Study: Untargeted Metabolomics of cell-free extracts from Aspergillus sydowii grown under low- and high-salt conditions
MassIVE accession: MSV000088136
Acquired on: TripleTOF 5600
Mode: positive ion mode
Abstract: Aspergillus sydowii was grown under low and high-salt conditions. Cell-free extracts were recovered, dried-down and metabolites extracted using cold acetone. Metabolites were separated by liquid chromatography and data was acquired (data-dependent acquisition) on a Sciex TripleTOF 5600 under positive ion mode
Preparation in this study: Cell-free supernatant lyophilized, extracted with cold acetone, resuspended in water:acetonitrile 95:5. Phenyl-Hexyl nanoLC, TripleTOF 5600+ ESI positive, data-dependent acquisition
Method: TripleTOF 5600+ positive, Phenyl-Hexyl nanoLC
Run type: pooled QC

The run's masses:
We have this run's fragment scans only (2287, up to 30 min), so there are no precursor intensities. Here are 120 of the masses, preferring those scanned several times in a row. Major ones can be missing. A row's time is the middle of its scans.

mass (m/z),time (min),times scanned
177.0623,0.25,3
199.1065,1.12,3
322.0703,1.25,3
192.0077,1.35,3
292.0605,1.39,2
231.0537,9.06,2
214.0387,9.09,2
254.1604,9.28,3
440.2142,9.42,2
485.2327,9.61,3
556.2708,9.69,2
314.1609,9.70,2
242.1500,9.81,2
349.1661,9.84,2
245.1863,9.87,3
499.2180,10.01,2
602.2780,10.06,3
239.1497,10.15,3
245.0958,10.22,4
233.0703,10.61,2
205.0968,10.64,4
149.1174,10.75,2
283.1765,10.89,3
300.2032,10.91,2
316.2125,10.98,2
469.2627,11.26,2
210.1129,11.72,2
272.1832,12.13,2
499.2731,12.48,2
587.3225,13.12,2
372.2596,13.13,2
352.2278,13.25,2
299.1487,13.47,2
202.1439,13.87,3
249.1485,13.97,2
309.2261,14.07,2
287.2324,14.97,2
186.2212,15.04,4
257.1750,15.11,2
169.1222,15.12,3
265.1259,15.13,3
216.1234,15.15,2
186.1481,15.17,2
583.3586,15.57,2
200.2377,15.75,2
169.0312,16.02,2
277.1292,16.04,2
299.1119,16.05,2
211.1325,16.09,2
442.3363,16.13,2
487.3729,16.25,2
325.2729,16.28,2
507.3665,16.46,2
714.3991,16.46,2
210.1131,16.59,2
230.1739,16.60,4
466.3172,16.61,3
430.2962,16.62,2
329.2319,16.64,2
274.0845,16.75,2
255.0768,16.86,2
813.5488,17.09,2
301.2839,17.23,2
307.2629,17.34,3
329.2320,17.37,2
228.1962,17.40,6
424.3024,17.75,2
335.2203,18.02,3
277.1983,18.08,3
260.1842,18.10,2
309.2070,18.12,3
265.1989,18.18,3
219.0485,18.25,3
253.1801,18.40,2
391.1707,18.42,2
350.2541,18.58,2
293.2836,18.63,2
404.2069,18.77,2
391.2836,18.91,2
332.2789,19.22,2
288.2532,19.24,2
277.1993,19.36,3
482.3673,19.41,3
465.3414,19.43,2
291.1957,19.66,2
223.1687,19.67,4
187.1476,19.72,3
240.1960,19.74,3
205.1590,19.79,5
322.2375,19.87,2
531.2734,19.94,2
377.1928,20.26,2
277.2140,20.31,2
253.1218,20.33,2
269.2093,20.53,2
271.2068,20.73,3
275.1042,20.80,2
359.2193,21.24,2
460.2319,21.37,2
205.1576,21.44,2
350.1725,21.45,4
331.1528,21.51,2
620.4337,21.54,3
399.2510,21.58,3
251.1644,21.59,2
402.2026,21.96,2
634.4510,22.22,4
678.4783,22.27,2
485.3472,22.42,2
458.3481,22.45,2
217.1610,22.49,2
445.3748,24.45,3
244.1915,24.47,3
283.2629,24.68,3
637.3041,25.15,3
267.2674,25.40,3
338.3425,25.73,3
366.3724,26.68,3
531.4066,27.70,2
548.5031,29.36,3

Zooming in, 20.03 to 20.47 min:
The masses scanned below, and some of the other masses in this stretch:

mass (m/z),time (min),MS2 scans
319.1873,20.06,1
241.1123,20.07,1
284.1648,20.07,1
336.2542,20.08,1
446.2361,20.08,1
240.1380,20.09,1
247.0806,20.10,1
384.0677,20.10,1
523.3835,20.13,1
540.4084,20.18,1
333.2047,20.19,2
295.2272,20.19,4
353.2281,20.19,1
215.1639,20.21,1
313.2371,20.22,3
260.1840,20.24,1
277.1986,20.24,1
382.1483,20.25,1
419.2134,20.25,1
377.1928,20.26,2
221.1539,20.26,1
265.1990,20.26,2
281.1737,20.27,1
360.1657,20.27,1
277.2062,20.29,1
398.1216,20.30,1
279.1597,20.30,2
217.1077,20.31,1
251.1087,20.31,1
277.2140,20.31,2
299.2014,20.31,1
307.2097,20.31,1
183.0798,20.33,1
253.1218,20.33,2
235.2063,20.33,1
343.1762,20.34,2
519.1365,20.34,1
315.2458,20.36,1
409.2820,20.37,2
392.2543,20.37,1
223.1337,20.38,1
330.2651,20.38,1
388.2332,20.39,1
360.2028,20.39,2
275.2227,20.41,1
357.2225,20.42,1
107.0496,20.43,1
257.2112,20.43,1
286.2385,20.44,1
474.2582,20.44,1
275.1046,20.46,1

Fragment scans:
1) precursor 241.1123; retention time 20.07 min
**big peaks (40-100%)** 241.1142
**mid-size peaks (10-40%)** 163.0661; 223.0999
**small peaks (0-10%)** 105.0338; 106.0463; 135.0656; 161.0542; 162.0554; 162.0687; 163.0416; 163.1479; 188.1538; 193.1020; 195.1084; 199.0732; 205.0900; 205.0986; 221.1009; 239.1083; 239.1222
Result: Neutral losses: CH2O2 to 195.1084, C6H6 to 163.0661. Ranked ion formulas (unconfirmed): C10H17N4OS+ 0.09. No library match.

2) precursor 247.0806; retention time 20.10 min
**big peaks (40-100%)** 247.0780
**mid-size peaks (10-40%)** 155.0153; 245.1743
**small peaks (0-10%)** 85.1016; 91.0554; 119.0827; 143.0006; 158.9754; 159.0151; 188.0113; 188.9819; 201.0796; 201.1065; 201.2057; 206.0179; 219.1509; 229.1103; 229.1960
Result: By mass alone: 91.0554 C7H7+, 85.1016 C6H13+. Often a marker: 91.0554 (benzyl or tropylium); isomers are possible. Formula: undetermined. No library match.

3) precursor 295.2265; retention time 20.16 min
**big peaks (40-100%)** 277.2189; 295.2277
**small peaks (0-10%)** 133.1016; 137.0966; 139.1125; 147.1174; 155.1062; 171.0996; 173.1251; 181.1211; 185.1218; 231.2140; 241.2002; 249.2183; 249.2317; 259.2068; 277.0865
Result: Likely formula C18H30O3 ([M+H]+, ion C18H31O3+). Likely class: Fatty Acyls.
Assigned peaks: m/z 133.1016 C10H13+; m/z 137.0966 C9H13O+; m/z 139.1125 C9H15O+; m/z 147.1174 C11H15+; m/z 155.1062 C9H15O2+; m/z 259.2068 C18H27O+ (2 H2O lost); m/z 277.2189 C18H29O2+ (H2O lost); m/z 295.2277 C18H31O3+ (precursor)

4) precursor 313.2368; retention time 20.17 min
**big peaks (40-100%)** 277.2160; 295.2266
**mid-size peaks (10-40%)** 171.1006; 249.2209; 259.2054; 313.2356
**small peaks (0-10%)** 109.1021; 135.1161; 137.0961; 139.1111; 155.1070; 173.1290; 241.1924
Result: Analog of FA 18:2;O; mass difference +15.9949, +O. (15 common, 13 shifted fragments) So [M+H]+ of C18H32O4. The formula is firmer than the structure.
Assigned peaks: m/z 109.1021 C8H13+; m/z 135.1161 C10H15+; m/z 137.0961 C9H13O+; m/z 139.1111 C9H15O+; m/z 155.1070 C9H15O2+; m/z 249.2209 C17H29O+ (CH2O2 + H2O lost); m/z 259.2054 C18H27O+ (3 H2O lost); m/z 277.2160 C18H29O2+ (2 H2O lost); m/z 295.2266 C18H31O3+ (H2O lost); m/z 313.2356 C18H33O4+ (precursor)

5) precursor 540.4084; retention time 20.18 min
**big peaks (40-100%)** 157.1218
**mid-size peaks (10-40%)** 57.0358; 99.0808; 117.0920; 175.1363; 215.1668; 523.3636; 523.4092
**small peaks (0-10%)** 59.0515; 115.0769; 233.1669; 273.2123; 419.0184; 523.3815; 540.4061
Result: Likely formula C27H54O9 ([M+NH4]+, ion C27H58NO9+). Likely class: Organooxygen compounds.
Chance of each structure for C27H54O9 [M+NH4]+: C=CCOCC(C)OCC(C)OCC(C)OCC(C)OCC(C)OCC(C)OCC(C)OCC(C)O (in silico): 14%; C=CCOC(C)COC(C)COC(C)COC(C)COC(C)COC(C)COC(C)COC(C)CO (in silico): 9%; something else: 77%
Assigned peaks: m/z 99.0808 C6H11O+; m/z 115.0769 C6H11O2+; m/z 117.0920 C6H13O2+; m/z 157.1218 C9H17O2+; m/z 215.1668 C12H23O3+; m/z 523.3815 C27H55O9+ (NH3 lost)

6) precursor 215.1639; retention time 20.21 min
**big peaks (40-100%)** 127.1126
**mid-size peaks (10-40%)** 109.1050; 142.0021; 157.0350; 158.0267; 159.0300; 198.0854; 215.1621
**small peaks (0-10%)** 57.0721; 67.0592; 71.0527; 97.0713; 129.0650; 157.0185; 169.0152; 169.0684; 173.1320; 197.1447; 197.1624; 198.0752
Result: Ion formula probably C12H23O3+.

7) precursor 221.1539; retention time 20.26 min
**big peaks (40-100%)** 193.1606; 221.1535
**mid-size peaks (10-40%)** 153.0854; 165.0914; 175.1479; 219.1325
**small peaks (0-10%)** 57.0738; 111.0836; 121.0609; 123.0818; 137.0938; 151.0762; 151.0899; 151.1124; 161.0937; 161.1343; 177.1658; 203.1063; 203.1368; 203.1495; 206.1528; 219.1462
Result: Likely formula C14H20O2 ([M+H]+, ion C14H21O2+).
Chance of each structure for C14H20O2 [M+H]+: 2,6-Di-tert-butyl-1,4-benzoquinone, CC(C)(C)C1=CC(=O)C=C(C(C)(C)C)C1=O: 7%; 3,5-Di-tert-butyl-o-benzoquinone, CC(C)(C)C1=CC(=O)C(=O)C(C(C)(C)C)=C1: 7%; 2,3,5-trimethyl-6-pentylcyclohexa-2,5-diene-1,4-dione, CCCCCC1=C(C)C(=O)C(C)=C(C)C1=O: 4%; CC1(C)CCCC2(C)C(=O)C(C=O)=CCC12: 4%; CCCCC=C1OC(=O)C2=C1CCC(C)C2: 3%; something else: 75%
Assigned peaks: m/z 123.0818 C8H11O+ (C6H10O lost); m/z 151.0762 C9H11O2+ (C5H10 lost); m/z 151.1124 C10H15O+ (C4H6O lost); m/z 161.1343 C12H17+ (C2H4O2 lost); m/z 165.0914 C10H13O2+ (C4H8 lost); m/z 175.1479 C13H19+ (CH2O2 lost); m/z 177.1658 C13H21+ (CO2 lost); m/z 193.1606 C13H21O+ (CO lost); m/z 221.1535 C14H21O2+ (precursor)

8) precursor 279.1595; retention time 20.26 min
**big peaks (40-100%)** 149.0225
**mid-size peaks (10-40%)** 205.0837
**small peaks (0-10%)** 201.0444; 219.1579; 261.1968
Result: [M+H]+ of C16H22O4; a weak lead is Dibutyl phthalate, CCCCOC(=O)c1ccccc1C(=O)OCCCC or something close to it.
Chance of each structure for C16H22O4 [M+H]+: Dibutyl phthalate, CCCCOC(=O)c1ccccc1C(=O)OCCCC: 39%; Butyl isobutyl phthalate, CCCCOC(=O)c1ccccc1C(=O)OCC(C)C: 22%; Diisobutyl phthalate, CC(C)COC(=O)c1ccccc1C(=O)OCC(C)C: 5%; Octyl hydrogen phthalate, CCCCCCCCOC(=O)c1ccccc1C(=O)O: 5%; something else: 29%
Assigned peaks: m/z 149.0225 C8H5O3+

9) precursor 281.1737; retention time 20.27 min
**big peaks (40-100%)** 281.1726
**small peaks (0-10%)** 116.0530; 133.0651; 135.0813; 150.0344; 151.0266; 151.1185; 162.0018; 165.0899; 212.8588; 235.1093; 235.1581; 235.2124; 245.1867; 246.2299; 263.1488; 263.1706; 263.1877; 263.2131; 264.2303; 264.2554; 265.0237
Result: Ion formula probably C14H26NaO4+. This ion alone may not settle the call.

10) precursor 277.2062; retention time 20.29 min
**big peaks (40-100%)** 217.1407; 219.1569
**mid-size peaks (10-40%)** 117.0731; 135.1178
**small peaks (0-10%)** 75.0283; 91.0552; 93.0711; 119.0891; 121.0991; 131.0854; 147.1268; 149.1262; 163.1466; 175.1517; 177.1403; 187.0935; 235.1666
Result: Formula: undetermined. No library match.

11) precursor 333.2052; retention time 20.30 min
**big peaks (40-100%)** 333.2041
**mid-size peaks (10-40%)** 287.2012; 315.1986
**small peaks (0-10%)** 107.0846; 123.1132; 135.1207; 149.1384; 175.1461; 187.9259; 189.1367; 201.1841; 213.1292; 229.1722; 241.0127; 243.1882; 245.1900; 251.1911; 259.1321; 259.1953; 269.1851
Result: Likely formula C20H28O4 ([M+H]+, ion C20H29O4+).
Chance of each structure for C20H28O4 [M+H]+: Marrubiin, CC1CC2OC(=O)C3(C)CCCC(C)(C23)C1(O)CCc1ccoc1: 35%; something else: 65%
Assigned peaks: m/z 107.0846 C8H11+; m/z 201.1841 C12H25O2+; m/z 213.1292 C15H17O+; m/z 245.1900 C17H25O+ (C3H4O3 lost); m/z 259.1321 C16H19O3+ (C4H10O lost); m/z 287.2012 C19H27O2+ (CH2O2 lost); m/z 315.1986 C20H27O3+ (H2O lost); m/z 333.2041 C20H29O4+ (precursor)

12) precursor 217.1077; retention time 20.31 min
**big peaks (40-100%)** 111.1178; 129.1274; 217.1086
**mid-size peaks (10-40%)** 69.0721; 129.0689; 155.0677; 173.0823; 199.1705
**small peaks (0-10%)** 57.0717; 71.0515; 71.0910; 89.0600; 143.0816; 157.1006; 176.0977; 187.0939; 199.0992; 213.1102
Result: Ranked ion formulas (unconfirmed): C10H17O5+ 0.81. Top candidate: [M+H]+ of C10H16O5. Under C10H17O5+: assigned ions: 199.0992 C10H15O4+, 173.0823 C8H13O4+, 129.1274 C8H17O+, 111.1178 C8H15+, 89.0600 C4H9O2+, 57.0717 C4H9+. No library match.

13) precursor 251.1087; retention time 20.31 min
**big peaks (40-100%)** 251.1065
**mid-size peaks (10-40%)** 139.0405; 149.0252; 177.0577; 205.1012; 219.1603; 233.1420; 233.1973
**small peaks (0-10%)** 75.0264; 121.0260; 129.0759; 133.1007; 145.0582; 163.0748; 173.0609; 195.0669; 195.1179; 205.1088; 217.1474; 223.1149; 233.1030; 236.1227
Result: Ion formula probably C17H15O2+. A better scan would help confirm this.

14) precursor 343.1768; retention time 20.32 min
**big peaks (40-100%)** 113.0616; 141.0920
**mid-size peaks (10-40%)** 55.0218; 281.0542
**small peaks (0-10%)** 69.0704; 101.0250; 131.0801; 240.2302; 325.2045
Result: Ion formula probably C17H27O7+. This ion alone may not settle the call.
Assigned peaks: m/z 69.0704 C5H9+; m/z 101.0250 C4H5O3+; m/z 113.0616 C6H9O2+; m/z 141.0920 C8H13O2+

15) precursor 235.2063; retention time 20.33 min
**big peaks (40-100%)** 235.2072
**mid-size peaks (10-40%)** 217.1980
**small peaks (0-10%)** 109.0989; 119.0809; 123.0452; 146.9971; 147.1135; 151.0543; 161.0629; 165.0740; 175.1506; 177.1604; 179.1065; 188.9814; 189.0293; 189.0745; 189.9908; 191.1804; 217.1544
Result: Ion formula probably C16H27O+.
Chance of each structure for C16H26O [M+H]+: CCCC1OC2CCCCC2C2=CCCCC21: 31%; CC(C)C1OC2CCCCC2C2=CCCCC21: 10%; 2-butyl-3-prop-2-enyl-1-oxaspiro[4.5]dec-3-ene, C=CCC1=CC2(CCCCC2)OC1CCCC: 4%; something else: 55%
Assigned peaks: m/z 191.1804 C14H23+ (C2H4O lost); m/z 217.1980 C16H25+ (H2O lost); m/z 235.2072 C16H27O+ (precursor)

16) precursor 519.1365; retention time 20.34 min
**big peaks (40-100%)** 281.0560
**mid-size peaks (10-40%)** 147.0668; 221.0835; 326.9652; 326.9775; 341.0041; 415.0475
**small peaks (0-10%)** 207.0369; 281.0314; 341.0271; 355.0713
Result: Reads as siloxane background ion.

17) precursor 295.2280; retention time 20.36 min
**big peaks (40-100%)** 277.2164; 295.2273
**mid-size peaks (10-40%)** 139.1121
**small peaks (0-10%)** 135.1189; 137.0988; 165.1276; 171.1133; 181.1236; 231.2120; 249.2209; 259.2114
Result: The ion is C18H31O3+.
Assigned peaks: m/z 135.1189 C10H15+; m/z 139.1121 C9H15O+; m/z 165.1276 C11H17O+; m/z 181.1236 C11H17O2+; m/z 231.2120 C17H27+ (CH2O2 + H2O lost); m/z 249.2209 C17H29O+ (CH2O2 lost); m/z 277.2164 C18H29O2+ (H2O lost); m/z 295.2273 C18H31O3+ (precursor)

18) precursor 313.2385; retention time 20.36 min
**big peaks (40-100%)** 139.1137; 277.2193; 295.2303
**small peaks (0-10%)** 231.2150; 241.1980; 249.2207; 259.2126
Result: The ion is C18H33O4+. This ion alone may not settle the call.
Assigned peaks: m/z 139.1137 C9H15O+; m/z 241.1980 C18H25+; m/z 249.2207 C17H29O+ (CH2O2 + H2O lost); m/z 277.2193 C18H29O2+ (2 H2O lost); m/z 295.2303 C18H31O3+ (H2O lost)

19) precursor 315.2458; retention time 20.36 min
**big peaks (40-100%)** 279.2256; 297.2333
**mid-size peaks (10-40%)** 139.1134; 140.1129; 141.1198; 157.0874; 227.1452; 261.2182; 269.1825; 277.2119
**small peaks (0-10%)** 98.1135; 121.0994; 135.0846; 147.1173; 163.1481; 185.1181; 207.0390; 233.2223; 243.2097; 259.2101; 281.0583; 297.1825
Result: Neutral losses: 2 H2O to 279.2256. By mass alone: 139.1134 C9H15O+. Ranked ion formulas (unconfirmed): C18H36O2P+ 0.15. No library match.

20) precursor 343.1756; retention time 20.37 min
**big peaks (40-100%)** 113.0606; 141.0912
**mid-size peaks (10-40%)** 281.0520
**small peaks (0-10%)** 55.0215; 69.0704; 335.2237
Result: The ion is C17H27O7+. This ion alone may not settle the call.
Assigned peaks: m/z 69.0704 C5H9+; m/z 113.0606 C6H9O2+; m/z 141.0912 C8H13O2+

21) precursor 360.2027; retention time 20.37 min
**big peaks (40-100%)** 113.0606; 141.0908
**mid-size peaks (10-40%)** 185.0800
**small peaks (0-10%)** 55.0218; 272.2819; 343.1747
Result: Likely formula C17H26O7 ([M+NH4]+, ion C17H30NO7+). Likely class: Carboxylic acids and derivatives.
Assigned peaks: m/z 113.0606 C6H9O2+; m/z 141.0908 C8H13O2+; m/z 185.0800 C9H13O4+; m/z 343.1747 C17H27O7+ (NH3 lost)

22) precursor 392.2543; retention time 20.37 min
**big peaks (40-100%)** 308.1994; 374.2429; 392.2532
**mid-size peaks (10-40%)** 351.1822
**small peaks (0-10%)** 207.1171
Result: Likely formula C21H33N3O4 ([M+H]+, ion C21H34N3O4+). Likely class: Benzene and substituted derivatives. A better scan would help confirm this.
Chance of each structure for C21H33N3O4 [M+H]+: CC(C)(C)C(=O)Nc1cc(NC(=O)C(C)(C)C)c(O)c(NC(=O)C(C)(C)C)c1 (in silico): 4%; CC(C)CC(=O)Nc1cc(NC(=O)CC(C)C)c(O)c(NC(=O)CC(C)C)c1 (in silico): 3%; CCCCC(=O)Nc1cc(NC(=O)CCCC)c(O)c(NC(=O)CCCC)c1 (in silico): 3%; something else: 90%
Assigned peaks: m/z 207.1171 C16H15+; m/z 374.2429 C21H32N3O3+ (H2O lost); m/z 392.2532 C21H34N3O4+ (precursor)

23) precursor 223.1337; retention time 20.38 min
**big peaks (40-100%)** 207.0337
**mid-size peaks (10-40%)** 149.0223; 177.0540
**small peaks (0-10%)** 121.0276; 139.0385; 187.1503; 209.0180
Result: Likely formula C13H18O3 ([M+H]+, ion C13H19O3+). Some main peaks are unassigned, so the spectrum may be mixed.

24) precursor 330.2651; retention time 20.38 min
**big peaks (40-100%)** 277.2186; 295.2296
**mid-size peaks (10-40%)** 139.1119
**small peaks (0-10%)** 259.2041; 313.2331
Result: Likely formula C18H32O4 ([M+NH4]+, ion C18H36NO4+).
Assigned peaks: m/z 139.1119 C9H15O+; m/z 259.2041 C18H27O+; m/z 277.2186 C18H29O2+ (2 H2O + NH3 lost); m/z 295.2296 C18H31O3+ (H2O + NH3 lost)

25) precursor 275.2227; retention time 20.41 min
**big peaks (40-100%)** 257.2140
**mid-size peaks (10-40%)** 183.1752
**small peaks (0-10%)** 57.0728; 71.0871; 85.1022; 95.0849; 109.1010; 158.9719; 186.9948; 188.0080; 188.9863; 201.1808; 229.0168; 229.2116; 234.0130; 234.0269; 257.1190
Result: Lipid MG 12:0 (C15H30O4, [M+H]+); chains and positions are not fixed.
Assigned peaks: m/z 71.0871 C5H11+; m/z 85.1022 C6H13+; m/z 95.0849 C7H11+; m/z 109.1010 C8H13+; m/z 183.1752 C12H23O+ (C3H8O3 lost); m/z 257.2140 C15H29O3+ (H2O lost)

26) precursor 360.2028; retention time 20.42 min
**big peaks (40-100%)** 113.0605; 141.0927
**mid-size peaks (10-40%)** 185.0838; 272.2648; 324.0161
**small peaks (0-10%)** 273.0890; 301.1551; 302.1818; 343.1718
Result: The ion is C17H30NO7+.
Assigned peaks: m/z 113.0605 C6H9O2+; m/z 141.0927 C8H13O2+

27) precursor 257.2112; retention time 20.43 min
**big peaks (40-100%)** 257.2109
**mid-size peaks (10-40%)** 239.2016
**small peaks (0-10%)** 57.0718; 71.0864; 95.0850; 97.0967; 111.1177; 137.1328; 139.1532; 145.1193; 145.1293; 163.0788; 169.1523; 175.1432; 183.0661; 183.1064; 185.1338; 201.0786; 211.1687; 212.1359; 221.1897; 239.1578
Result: Ion formula probably C15H29O3+.

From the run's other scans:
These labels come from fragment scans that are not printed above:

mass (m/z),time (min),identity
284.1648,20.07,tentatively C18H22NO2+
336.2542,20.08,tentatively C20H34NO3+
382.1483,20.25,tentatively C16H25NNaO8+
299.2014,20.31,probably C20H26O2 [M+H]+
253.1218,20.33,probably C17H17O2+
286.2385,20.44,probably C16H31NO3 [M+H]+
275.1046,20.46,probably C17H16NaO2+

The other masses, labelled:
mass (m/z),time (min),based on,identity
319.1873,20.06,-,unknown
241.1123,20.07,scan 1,unknown
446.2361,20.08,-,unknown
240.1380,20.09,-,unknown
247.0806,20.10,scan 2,unknown
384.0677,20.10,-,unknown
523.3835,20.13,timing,probably [M+H]+ of the molecule that gives 540.4084 (C27H54O9)
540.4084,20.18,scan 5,probably C27H54O9 [M+NH4]+
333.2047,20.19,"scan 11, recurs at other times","probably C20H28O4 [M+H]+ (perhaps background, or a peak's tail)"
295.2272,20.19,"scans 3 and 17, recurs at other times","probably C18H30O3 [M+H]+ (perhaps background, or a peak's tail)"
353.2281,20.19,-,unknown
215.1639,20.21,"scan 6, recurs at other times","tentatively C12H23O3+ (perhaps background, or a peak's tail)"
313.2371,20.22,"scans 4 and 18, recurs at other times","probably C18H32O4 [M+H]+ (perhaps background, or a peak's tail)"
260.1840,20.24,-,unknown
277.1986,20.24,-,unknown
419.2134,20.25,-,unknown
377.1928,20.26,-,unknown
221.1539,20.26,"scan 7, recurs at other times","probably C14H20O2 [M+H]+ (perhaps background, or a peak's tail)"
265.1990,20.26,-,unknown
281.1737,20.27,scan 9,tentatively C14H26NaO4+
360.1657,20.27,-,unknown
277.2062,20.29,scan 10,unknown
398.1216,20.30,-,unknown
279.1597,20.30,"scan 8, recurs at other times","tentatively Dibutyl phthalate or an isomer, C16H22O4 [M+H]+, usually a lab contaminant (perhaps background, or a peak's tail)"
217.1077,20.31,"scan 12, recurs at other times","unknown (perhaps background, or a peak's tail)"
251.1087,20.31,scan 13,tentatively C17H15O2+
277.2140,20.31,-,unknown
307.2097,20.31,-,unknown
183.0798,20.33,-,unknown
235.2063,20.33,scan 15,tentatively C16H27O+
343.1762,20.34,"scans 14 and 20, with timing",probably [M+H]+ of the molecule that gives 360.2028 (C17H26O7)
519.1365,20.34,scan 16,probably a siloxane background ion
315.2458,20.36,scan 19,unknown
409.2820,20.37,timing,probably [M+NH4]+ of the molecule that gives 392.2543 (C21H33N3O4)
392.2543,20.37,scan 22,probably C21H33N3O4 [M+H]+
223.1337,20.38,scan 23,probably C13H18O3 [M+H]+ (the spectrum may be mixed)
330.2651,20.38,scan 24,probably C18H32O4 [M+NH4]+
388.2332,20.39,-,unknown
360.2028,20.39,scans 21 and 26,probably C17H26O7 [M+NH4]+
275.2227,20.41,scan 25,"MG 12:0, C15H30O4 [M+H]+"
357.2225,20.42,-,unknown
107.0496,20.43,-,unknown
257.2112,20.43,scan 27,tentatively C15H29O3+
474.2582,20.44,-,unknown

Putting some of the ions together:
- At 20.18 min, 2 masses probably come from one molecule, C27H54O9: 540.4084 [M+NH4]+ and 523.3835 [M+H]+.
- At 20.37 min, 2 masses probably come from one molecule, C21H33N3O4: 392.2543 [M+H]+ and 409.2820 [M+NH4]+.
- At 20.39 min, 2 masses probably come from one molecule, C17H26O7: 360.2028 [M+NH4]+ and 343.1762 [M+H]+.